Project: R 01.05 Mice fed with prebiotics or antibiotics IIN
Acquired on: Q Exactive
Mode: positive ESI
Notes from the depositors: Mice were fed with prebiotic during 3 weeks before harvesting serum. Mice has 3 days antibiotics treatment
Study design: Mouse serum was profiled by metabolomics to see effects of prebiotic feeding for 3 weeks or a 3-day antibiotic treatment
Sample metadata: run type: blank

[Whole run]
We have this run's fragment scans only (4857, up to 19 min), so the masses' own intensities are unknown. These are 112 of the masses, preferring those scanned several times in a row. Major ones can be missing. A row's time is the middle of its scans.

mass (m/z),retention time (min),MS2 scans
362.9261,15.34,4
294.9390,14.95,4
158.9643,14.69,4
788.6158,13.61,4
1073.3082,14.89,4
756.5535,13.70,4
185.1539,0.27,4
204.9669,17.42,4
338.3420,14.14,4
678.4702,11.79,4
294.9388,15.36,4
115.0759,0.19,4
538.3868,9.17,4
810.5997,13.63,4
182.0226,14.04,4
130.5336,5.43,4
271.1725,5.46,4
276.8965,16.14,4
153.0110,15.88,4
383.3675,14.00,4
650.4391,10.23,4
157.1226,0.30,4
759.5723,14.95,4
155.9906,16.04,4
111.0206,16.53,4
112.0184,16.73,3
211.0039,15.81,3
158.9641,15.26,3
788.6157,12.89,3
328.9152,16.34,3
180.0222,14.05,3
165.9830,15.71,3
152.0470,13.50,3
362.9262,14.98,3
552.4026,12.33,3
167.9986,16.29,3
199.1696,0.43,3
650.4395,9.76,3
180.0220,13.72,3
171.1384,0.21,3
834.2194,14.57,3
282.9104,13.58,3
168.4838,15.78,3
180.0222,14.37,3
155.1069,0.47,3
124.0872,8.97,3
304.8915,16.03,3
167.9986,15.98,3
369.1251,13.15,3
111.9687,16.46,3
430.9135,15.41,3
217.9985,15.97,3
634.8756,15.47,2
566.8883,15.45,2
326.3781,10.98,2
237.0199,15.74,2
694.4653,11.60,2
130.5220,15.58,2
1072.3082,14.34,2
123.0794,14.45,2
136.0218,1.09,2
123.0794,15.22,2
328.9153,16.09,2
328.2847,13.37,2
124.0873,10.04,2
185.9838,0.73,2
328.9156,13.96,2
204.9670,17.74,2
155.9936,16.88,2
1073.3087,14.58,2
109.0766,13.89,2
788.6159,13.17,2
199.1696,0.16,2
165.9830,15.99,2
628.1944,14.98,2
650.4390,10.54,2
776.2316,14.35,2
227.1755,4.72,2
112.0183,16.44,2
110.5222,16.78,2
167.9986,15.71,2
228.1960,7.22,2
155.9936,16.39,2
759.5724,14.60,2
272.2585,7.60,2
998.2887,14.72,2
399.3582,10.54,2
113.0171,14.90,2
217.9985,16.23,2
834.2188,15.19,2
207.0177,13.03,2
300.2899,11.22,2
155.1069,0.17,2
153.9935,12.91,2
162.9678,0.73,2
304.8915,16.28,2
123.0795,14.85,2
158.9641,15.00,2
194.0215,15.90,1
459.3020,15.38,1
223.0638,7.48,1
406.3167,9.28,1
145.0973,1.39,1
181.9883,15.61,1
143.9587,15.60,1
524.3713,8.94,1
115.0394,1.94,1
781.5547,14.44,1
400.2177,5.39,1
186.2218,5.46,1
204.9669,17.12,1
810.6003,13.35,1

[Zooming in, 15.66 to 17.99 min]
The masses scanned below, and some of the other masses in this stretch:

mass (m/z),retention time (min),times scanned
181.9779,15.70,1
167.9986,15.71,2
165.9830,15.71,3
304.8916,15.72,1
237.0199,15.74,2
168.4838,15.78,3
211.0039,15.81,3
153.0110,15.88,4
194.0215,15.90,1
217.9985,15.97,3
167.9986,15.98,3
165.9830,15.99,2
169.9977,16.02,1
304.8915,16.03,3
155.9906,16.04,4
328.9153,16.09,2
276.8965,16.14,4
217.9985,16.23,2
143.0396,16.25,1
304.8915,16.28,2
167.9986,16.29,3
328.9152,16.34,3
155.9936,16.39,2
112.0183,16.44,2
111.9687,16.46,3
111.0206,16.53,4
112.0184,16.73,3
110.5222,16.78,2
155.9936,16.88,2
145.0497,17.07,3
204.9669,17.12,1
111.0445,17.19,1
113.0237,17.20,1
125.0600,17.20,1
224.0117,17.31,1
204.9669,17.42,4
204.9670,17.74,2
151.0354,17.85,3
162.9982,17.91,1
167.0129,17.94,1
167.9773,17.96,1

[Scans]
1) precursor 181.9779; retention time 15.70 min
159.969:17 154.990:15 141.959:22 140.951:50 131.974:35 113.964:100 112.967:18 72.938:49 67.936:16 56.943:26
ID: Reads as inorganic or metal-containing ion.

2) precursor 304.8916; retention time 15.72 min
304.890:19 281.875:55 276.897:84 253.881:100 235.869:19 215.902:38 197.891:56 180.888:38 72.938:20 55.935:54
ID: Reads as inorganic or metal-containing ion.

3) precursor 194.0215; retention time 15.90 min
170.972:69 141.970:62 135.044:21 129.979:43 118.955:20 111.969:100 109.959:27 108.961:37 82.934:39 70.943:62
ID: Reads as inorganic or metal-containing ion.

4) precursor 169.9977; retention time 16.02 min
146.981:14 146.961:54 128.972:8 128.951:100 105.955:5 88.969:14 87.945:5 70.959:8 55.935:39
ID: Reads as inorganic or metal-containing ion.

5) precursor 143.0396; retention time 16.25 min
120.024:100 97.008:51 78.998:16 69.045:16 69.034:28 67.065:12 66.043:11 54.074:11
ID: No confident match or formula.

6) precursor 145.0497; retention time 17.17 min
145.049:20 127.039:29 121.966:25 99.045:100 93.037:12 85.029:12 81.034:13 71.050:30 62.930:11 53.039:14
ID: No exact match. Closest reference: Monomethyl glutaric acid, COC(=O)CCCC(=O)O ([M+H-H2O]+ 129.0546), shifted by +15.9949 (+O). That gives C6H9O4+. The scaffold is a hypothesis.
Annotated peaks:
- m/z 145.049 C6H9O4+ precursor
- m/z 127.039 C6H7O3+ (H2O lost)
- m/z 99.045 C5H7O2+ (CH2O2 lost)
- m/z 85.029 C4H5O2+ (C2H4O2 lost)
- m/z 81.034 C5H5O+ (CH2O2 + H2O lost)
- m/z 71.050 C4H7O+ (C2H2O3 lost)
- m/z 53.039 C4H5+ (C2H4O4 lost)

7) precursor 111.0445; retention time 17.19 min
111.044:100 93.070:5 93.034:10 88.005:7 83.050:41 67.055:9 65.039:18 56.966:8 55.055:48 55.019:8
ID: Likely formula C6H6O2 ([M+H]+, ion C6H7O2+).
Chance of each structure for C6H6O2 [M+H]+:
- 2-Furanacetaldehyde, O=CCc1ccco1, p=0.21
- Hydroquinone, Oc1ccc(O)cc1, p=0.05
- Resorcinol, Oc1cccc(O)c1, p=0.04
- 2-(furan-3-yl)acetaldehyde, O=CCc1ccoc1, p=0.03
- not listed, p=0.67
Annotated peaks:
- m/z 111.044 C6H7O2+ precursor
- m/z 93.034 C6H5O+ (H2O lost)
- m/z 83.050 C5H7O+ (CO lost)
- m/z 67.055 C5H7+ (CO2 lost)
- m/z 65.039 C5H5+ (CH2O2 lost)
- m/z 55.055 C4H7+ (C2O2 lost)
- m/z 55.019 C3H3O+ (C3H4O lost)

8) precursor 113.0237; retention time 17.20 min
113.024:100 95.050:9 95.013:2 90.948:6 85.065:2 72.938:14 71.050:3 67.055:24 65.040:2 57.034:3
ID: Ion formula probably C5H5O3+.

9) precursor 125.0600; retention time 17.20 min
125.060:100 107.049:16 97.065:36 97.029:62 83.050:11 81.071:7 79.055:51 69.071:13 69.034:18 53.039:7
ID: Ion formula C7H9O2+; adduct and structure open.
Annotated peaks:
- m/z 125.060 C7H9O2+ precursor
- m/z 107.049 C7H7O+ (H2O lost)
- m/z 97.065 C6H9O+ (CO lost)
- m/z 97.029 C5H5O2+ (C2H4 lost)
- m/z 83.050 C5H7O+ (C2H2O lost)
- m/z 81.071 C6H9+ (CO2 lost)
- m/z 79.055 C6H7+ (CH2O2 lost)
- m/z 69.071 C5H9+ (C2O2 lost)
- m/z 69.034 C4H5O+ (C3H4O lost)
- m/z 53.039 C4H5+ (C3H4O2 lost)

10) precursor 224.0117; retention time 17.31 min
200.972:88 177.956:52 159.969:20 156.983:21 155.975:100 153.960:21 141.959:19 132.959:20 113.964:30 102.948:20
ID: Reads as inorganic or metal-containing ion.

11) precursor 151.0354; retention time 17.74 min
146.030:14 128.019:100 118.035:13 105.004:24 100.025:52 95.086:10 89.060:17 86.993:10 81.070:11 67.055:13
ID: Probably not a sample metabolite as such: magnesium adduct ion, MgC5H7N2O2+.

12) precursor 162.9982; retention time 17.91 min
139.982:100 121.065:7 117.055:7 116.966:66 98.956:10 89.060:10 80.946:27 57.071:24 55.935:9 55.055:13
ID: Reads as inorganic or metal-containing ion.

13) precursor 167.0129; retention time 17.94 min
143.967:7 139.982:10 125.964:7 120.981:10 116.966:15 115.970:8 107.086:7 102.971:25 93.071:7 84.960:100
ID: Reads as inorganic or metal-containing ion.

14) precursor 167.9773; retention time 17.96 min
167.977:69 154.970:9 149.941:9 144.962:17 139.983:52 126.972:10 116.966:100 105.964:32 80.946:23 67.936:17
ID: Reads as inorganic or metal-containing ion.

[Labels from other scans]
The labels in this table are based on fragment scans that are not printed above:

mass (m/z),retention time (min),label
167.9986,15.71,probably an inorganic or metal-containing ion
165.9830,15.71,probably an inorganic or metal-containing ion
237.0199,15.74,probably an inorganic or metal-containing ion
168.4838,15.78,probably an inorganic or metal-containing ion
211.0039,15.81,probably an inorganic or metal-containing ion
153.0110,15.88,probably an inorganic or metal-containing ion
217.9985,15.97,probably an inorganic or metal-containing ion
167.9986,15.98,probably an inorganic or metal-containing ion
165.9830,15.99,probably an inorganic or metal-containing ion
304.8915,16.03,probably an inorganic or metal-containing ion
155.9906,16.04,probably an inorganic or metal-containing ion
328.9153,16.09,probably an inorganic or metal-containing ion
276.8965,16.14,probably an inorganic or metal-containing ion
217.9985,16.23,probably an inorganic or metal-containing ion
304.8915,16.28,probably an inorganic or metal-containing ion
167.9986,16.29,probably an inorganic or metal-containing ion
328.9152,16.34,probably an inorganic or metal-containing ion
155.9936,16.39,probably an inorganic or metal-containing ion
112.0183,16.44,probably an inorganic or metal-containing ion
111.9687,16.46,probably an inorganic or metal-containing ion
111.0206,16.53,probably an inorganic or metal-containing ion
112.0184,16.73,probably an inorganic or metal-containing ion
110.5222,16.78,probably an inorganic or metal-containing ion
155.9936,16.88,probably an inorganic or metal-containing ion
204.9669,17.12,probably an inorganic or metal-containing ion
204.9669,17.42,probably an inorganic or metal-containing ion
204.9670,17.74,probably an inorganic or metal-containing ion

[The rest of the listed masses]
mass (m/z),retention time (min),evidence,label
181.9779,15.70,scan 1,probably an inorganic or metal-containing ion
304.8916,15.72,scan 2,probably an inorganic or metal-containing ion
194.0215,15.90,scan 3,probably an inorganic or metal-containing ion
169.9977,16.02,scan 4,probably an inorganic or metal-containing ion
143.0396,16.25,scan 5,unlabelled
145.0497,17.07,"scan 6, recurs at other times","C6H9O4+ (perhaps background, or a peak's tail)"
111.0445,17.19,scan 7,probably C6H6O2 [M+H]+
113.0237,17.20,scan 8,tentatively C5H5O3+
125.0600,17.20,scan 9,C7H9O2+
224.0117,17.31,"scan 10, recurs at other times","probably an inorganic or metal-containing ion (perhaps background, or a peak's tail)"
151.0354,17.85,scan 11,probably a magnesium adduct ion
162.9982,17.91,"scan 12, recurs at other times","probably an inorganic or metal-containing ion (perhaps background, or a peak's tail)"
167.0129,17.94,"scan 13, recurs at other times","probably an inorganic or metal-containing ion (perhaps background, or a peak's tail)"
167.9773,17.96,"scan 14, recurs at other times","probably an inorganic or metal-containing ion (perhaps background, or a peak's tail)"